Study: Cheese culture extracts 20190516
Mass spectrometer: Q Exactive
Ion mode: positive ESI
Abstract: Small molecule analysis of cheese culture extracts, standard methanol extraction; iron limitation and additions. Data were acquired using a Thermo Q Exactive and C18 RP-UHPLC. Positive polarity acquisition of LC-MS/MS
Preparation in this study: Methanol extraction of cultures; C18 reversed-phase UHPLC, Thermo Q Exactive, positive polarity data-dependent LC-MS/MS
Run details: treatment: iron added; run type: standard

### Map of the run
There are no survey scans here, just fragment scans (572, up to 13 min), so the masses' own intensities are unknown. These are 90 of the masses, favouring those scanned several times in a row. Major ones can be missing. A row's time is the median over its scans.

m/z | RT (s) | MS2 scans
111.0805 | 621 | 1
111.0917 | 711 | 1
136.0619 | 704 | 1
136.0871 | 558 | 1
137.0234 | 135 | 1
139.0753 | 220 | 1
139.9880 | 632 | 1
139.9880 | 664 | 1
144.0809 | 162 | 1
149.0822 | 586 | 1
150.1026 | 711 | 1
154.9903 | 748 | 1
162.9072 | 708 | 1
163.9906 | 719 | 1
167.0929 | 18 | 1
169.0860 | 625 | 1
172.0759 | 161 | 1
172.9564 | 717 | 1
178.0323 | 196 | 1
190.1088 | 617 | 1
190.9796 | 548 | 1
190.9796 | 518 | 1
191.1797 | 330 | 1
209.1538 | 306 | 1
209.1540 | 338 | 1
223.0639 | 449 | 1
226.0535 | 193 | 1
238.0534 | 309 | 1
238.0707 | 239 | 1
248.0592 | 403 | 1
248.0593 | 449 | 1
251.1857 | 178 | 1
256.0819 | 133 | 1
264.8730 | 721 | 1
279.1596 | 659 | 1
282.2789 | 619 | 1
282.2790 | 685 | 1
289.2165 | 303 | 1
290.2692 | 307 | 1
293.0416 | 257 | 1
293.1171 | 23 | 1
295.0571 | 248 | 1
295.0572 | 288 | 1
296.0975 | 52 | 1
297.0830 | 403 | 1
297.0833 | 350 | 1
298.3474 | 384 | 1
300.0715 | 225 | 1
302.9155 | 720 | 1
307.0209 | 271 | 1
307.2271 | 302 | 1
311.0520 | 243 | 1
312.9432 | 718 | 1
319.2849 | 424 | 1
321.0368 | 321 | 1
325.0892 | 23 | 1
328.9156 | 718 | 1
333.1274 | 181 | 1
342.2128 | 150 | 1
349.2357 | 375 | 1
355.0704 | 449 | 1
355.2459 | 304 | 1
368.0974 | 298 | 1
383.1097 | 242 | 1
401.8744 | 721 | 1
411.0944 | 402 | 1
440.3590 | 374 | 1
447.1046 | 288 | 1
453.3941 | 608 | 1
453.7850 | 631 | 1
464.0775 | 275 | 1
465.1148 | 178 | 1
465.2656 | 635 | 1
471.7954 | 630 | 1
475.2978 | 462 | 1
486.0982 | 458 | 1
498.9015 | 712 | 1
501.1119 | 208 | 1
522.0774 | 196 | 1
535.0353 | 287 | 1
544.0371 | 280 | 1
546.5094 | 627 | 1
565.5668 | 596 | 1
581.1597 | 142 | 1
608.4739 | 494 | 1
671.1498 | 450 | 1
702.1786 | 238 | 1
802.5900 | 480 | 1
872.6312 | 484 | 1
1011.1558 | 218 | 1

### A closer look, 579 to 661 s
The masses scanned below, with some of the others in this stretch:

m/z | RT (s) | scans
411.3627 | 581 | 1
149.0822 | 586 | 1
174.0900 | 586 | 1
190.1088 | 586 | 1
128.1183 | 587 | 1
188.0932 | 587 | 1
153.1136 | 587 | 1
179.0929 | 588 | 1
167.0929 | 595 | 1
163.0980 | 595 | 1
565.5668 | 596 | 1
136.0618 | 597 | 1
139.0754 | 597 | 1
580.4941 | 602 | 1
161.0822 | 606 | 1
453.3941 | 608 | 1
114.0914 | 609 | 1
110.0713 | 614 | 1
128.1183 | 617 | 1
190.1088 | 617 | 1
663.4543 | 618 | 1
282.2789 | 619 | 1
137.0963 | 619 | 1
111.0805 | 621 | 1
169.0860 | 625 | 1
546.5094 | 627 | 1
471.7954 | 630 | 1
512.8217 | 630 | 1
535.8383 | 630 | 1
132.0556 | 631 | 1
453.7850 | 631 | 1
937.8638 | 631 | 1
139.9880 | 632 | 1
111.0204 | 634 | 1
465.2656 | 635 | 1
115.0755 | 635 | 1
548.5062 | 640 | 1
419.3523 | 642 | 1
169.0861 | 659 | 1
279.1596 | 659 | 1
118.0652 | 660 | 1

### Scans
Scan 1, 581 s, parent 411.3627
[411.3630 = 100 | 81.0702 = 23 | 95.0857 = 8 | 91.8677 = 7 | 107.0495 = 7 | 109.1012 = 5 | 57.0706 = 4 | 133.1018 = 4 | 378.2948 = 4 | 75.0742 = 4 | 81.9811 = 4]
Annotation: Composition C29H47O+; not identified further.
Assigned peaks: 57.0706 C4H9+ | 81.0702 C6H9+ | 95.0857 C7H11+ | 107.0495 C7H7O+ | 109.1012 C8H13+ | 133.1018 C10H13+ | 411.3630 C29H47O+ (precursor)
Chance of each structure for C29H46O [M+H]+: Stigmasta-3,5-dien-7-one, CCC(CCC(C)C1CCC2C3C(=O)C=C4C=CCCC4(C)C3CCC12C)C(C)C, p=11% | C#CC(CCC(C)C1CCC2C3CC=C4CC(O)CCC4(C)C3CCC12C)C(C)C, p=5% | something else, p=84%

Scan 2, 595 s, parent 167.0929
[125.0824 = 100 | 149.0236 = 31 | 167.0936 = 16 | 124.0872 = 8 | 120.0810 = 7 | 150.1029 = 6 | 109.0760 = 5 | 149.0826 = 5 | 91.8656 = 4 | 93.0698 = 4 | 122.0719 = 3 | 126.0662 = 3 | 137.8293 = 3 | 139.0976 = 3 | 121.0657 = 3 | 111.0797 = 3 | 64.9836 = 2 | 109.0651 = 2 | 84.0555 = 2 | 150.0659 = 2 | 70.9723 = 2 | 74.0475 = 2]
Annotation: Ion C7H11N4O+, likely [M+H]+ of C7H10N4O; structure open.
Assigned peaks: 109.0760 C6H9N2+ loss of CH2N2O | 124.0872 C6H10N3+ loss of HNCO | 125.0824 C5H9N4+ loss of C2H2O | 149.0826 C7H9N4+ loss of H2O | 167.0936 C7H11N4O+ (precursor)
Chance of each structure for C7H10N4O [M+H]+: CC(=O)Nc1nc(C)nc(C)n1 (in silico), p=13% | CC(=O)Nc1nnc(C)c(C)n1 (in silico), p=8% | something else, p=79%

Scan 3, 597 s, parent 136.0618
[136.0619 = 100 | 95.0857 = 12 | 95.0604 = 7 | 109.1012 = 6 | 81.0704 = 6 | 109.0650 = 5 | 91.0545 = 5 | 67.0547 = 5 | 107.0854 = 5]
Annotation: Tentative composition C5H6N5+.

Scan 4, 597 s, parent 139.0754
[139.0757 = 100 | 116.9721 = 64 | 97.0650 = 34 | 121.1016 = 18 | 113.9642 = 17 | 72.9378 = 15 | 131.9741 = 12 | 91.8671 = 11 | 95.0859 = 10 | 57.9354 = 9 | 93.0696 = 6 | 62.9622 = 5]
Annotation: Composition C8H11O2+; not identified further.

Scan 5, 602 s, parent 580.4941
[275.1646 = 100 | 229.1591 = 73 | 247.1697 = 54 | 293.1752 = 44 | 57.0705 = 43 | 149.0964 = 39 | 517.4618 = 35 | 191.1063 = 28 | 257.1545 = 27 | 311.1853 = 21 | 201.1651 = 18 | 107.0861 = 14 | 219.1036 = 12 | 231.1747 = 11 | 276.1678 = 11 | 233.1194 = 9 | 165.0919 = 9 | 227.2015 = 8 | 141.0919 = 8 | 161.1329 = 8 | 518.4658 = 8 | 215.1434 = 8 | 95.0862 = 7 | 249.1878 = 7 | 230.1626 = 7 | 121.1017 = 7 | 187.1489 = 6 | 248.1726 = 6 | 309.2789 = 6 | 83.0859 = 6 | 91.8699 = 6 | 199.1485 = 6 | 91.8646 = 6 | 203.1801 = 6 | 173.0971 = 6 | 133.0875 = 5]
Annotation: Ion C35H66NO5+, likely [M+NH4]+ of C35H62O5; structure open.
Assigned peaks: 57.0705 C4H9+ | 83.0859 C6H11+ | 95.0862 C7H11+ | 107.0861 C8H11+ | 121.1017 C9H13+ | 141.0919 C8H13O2+ | 149.0964 C10H13O+ | 161.1329 C12H17+ | 165.0919 C10H13O2+ | 173.0971 C12H13O+ | 187.1489 C14H19+ | 191.1063 C12H15O2+ | 199.1485 C15H19+ | 203.1801 C15H23+ | 215.1434 C15H19O+ | 227.2015 C14H27O2+ | 229.1591 C16H21O+ | 231.1747 C16H23O+ | 247.1697 C16H23O2+ | 257.1545 C17H21O2+ | 275.1646 C17H23O3+ | 293.1752 C17H25O4+ | 309.2789 C20H37O2+ | 311.1853 C17H27O5+ | 517.4618 C34H61O3+ loss of CH5NO2

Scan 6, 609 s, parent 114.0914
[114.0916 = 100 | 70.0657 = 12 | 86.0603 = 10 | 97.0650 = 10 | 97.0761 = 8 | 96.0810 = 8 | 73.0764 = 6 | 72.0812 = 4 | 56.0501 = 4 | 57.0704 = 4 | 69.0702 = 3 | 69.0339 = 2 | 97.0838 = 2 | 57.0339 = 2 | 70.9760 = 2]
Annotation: Composition C6H12NO+; not identified further.
Assigned peaks: 56.0501 C3H6N+ loss of C3H6O | 57.0339 C3H5O+ loss of C3H7N | 57.0704 C4H9+ loss of C2H3NO | 69.0339 C4H5O+ loss of C2H7N | 69.0702 C5H9+ loss of CH3NO | 70.0657 C4H8N+ loss of C2H4O | 72.0812 C4H10N+ loss of C2H2O | 86.0603 C4H8NO+ loss of C2H4 | 96.0810 C6H10N+ loss of H2O | 97.0650 C6H9O+ loss of NH3 | 114.0916 C6H12NO+ (precursor)

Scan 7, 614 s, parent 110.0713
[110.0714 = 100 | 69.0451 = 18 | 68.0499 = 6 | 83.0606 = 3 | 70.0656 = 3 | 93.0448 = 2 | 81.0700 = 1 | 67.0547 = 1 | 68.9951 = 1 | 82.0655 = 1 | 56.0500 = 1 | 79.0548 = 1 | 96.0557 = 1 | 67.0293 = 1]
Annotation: Composition C5H8N3+; not identified further.
Assigned peaks: 56.0500 C3H6N+ loss of C2H2N2 | 68.0499 C4H6N+ loss of CH2N2 | 69.0451 C3H5N2+ loss of C2H3N | 70.0656 C4H8N+ loss of CN2 | 83.0606 C4H7N2+ loss of HCN | 93.0448 C5H5N2+ loss of NH3 | 110.0714 C5H8N3+ (precursor)

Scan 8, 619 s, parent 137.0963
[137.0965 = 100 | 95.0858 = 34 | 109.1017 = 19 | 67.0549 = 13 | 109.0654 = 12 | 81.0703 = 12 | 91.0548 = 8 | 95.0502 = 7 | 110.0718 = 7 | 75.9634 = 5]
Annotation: Composition C9H13O+; not identified further.
Assigned peaks: 67.0549 C5H7+ loss of C4H6O | 81.0703 C6H9+ loss of C3H4O | 91.0548 C7H7+ loss of C2H6O | 95.0502 C6H7O+ loss of C3H6 | 95.0858 C7H11+ loss of C2H2O | 109.0654 C7H9O+ loss of C2H4 | 109.1017 C8H13+ loss of CO | 137.0965 C9H13O+ (precursor)
Chance of each structure for C9H12O [M+H]+: 4-Ethyl-2-methylphenol, CCc1ccc(O)c(C)c1, p=5% | 2-Ethyl-6-methylphenol, CCc1cccc(C)c1O, p=4% | Cc1ccc(C(C)O)cc1, p=4% | 2-Ethyl-4-methylphenol, CCc1cc(C)ccc1O, p=3% | something else, p=84%

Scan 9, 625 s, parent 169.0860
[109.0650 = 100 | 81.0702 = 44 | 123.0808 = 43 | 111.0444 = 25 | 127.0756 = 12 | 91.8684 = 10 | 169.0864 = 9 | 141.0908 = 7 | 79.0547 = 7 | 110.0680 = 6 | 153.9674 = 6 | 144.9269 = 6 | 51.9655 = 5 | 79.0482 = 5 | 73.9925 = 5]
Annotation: Ion C9H13O3+, likely [M+H]+ of C9H12O3; structure open.
Assigned peaks: 79.0547 C6H7+ loss of C3H6O3 | 81.0702 C6H9+ loss of C3H4O3 | 109.0650 C7H9O+ loss of C2H4O2 | 111.0444 C6H7O2+ loss of C3H6O | 123.0808 C8H11O+ loss of CH2O2 | 127.0756 C7H11O2+ loss of C2H2O | 141.0908 C8H13O2+ loss of CO | 169.0864 C9H13O3+ (precursor)
Chance of each structure for C9H12O3 [M+H]+: 3-methyl-2-(3-oxobutyl)-2H-furan-5-one, CC(=O)CCC1OC(=O)C=C1C, p=12% | 3,5-dimethyl-5-(2-oxopropyl)furan-2-one, CC(=O)CC1(C)C=C(C)C(=O)O1, p=5% | CC(=O)CCC1=C(C)COC1=O (in silico), p=4% | something else, p=79%

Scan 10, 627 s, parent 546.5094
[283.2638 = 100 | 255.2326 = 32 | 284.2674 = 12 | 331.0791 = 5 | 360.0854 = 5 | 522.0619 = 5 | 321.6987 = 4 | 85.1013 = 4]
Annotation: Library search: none. Formula candidates: C32H68NO5+ 0.42.

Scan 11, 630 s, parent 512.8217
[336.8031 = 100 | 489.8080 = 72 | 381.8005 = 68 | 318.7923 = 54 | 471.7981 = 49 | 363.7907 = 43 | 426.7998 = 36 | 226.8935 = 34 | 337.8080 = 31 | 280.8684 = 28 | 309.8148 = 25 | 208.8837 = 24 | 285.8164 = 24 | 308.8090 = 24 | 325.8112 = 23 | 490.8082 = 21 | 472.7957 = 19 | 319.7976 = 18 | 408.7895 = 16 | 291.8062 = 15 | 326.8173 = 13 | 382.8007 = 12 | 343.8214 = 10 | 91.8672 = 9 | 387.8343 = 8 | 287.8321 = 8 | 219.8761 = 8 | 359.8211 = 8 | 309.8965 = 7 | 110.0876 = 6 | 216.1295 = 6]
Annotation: Likely inorganic or metal-containing ion.

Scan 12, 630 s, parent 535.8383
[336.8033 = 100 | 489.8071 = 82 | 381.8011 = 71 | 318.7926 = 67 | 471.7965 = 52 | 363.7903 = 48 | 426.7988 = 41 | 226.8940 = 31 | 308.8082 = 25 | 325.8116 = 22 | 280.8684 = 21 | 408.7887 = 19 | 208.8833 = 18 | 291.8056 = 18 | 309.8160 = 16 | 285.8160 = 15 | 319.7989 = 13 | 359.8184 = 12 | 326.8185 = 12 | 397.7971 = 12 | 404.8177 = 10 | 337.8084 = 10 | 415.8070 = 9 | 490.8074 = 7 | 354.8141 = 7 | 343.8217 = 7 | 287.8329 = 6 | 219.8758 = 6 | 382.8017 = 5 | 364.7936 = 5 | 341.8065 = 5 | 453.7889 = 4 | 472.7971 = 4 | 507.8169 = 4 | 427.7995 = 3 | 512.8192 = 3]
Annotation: Likely inorganic or metal-containing ion.

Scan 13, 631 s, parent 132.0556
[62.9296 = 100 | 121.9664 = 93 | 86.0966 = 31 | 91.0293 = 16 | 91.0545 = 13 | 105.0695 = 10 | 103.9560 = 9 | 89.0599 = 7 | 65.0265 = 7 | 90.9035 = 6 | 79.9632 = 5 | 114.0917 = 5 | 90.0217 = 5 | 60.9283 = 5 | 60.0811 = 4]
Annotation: Composition C7H6N3+; not identified further. May be an in-source fragment. Some main peaks are unassigned, so the spectrum may be mixed.

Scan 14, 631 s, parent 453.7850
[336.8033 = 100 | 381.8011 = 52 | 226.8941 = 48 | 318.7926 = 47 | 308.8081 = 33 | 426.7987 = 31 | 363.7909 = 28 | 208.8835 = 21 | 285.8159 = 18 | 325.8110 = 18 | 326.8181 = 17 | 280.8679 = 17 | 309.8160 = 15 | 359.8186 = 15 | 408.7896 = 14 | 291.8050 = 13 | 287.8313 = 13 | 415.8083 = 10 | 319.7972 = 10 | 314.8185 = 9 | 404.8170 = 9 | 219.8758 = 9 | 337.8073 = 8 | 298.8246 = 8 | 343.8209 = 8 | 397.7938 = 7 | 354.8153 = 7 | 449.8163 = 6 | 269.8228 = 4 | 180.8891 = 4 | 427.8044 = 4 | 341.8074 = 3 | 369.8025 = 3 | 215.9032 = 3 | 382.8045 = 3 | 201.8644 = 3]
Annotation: Likely inorganic or metal-containing ion.

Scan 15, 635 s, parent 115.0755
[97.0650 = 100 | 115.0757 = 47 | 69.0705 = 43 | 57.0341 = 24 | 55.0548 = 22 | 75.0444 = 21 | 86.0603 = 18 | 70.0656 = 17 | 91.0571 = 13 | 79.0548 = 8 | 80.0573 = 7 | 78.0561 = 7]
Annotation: Level 4: C6H11O2+.
Assigned peaks: 55.0548 C4H7+ loss of C2H4O2 | 57.0341 C3H5O+ loss of C3H6O | 69.0705 C5H9+ loss of CH2O2 | 75.0444 C3H7O2+ loss of C3H4 | 79.0548 C6H7+ loss of 2 H2O | 97.0650 C6H9O+ loss of H2O | 115.0757 C6H11O2+ (precursor)

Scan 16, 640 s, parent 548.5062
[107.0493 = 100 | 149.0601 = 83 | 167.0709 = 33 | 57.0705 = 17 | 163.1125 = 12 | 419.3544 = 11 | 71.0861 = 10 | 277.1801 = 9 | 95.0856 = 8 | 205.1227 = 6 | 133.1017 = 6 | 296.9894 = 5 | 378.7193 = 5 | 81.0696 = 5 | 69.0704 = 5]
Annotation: [M+NH4]+ of C35H62O3; probably Irganox 1076, CCCCCCCCCCCCCCCCCCOC(=O)CCc1cc(C(C)(C)C)c(O)c(C(C)(C)C)c1 or a near isomer. Likely class: Fatty Acyls.
Assigned peaks: 57.0705 C4H9+ | 69.0704 C5H9+ | 71.0861 C5H11+ | 81.0696 C6H9+ | 95.0856 C7H11+ | 107.0493 C7H7O+ | 133.1017 C10H13+ | 149.0601 C9H9O2+ | 163.1125 C11H15O+ | 167.0709 C9H11O3+ | 205.1227 C13H17O2+ | 277.1801 C17H25O3+

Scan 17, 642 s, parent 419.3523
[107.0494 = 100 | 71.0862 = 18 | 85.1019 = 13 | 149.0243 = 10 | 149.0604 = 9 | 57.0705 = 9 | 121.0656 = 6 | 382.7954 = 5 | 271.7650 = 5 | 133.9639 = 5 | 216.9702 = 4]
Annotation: Composition C27H47O3+; not identified further.
Assigned peaks: 57.0705 C4H9+ | 71.0862 C5H11+ | 85.1019 C6H13+ | 107.0494 C7H7O+ | 121.0656 C8H9O+ | 149.0604 C9H9O2+

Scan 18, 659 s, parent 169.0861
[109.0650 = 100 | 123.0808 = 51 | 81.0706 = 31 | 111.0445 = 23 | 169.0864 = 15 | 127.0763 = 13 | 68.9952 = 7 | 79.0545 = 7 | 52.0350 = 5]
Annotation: Ion C9H13O3+, likely [M+H]+ of C9H12O3; structure open.
Assigned peaks: 79.0545 C6H7+ loss of C3H6O3 | 81.0706 C6H9+ loss of C3H4O3 | 109.0650 C7H9O+ loss of C2H4O2 | 111.0445 C6H7O2+ loss of C3H6O | 123.0808 C8H11O+ loss of CH2O2 | 127.0763 C7H11O2+ loss of C2H2O | 169.0864 C9H13O3+ (precursor)
Chance of each structure for C9H12O3 [M+H]+: 3-methyl-2-(3-oxobutyl)-2H-furan-5-one, CC(=O)CCC1OC(=O)C=C1C, p=40% | 3,5-dimethyl-5-(2-oxopropyl)furan-2-one, CC(=O)CC1(C)C=C(C)C(=O)O1, p=10% | CC(=O)CCC1=C(C)COC1=O (in silico), p=5% | something else, p=45%

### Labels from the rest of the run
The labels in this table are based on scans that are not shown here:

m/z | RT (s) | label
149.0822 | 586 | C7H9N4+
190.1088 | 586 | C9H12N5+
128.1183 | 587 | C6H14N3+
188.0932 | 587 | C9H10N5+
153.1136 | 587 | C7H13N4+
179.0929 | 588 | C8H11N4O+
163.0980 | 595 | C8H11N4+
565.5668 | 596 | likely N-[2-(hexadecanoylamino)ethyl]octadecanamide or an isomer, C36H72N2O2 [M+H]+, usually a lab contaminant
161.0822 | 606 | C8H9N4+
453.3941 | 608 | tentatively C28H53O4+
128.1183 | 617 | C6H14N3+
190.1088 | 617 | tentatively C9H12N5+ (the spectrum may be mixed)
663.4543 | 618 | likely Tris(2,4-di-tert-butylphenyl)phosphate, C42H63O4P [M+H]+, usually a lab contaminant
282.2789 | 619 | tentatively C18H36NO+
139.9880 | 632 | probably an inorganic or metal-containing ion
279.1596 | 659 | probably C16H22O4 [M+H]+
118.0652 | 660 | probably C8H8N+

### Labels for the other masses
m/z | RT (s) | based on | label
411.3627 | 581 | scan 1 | C29H47O+
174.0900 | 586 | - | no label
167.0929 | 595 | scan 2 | probably C7H10N4O [M+H]+
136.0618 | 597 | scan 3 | tentatively C5H6N5+
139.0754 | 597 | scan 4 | probably C8H11O2+
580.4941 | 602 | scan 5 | probably C35H62O5 [M+NH4]+
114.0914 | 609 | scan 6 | C6H12NO+
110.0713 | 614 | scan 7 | C5H8N3+
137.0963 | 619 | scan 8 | C9H13O+
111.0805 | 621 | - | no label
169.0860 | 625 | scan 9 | probably C9H12O3 [M+H]+
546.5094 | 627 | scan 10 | no label
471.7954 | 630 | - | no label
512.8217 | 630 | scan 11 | probably an inorganic or metal-containing ion
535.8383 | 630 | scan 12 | probably an inorganic or metal-containing ion
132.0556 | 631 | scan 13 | probably C7H6N3+ (the spectrum may be mixed)
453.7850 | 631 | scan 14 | probably an inorganic or metal-containing ion
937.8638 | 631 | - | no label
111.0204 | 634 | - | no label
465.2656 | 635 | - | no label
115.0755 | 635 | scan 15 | C6H11O2+
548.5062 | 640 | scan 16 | likely Irganox 1076 or an isomer, C35H62O3 [M+NH4]+, usually a lab contaminant
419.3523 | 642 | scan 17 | C27H47O3+
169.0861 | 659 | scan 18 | probably C9H12O3 [M+H]+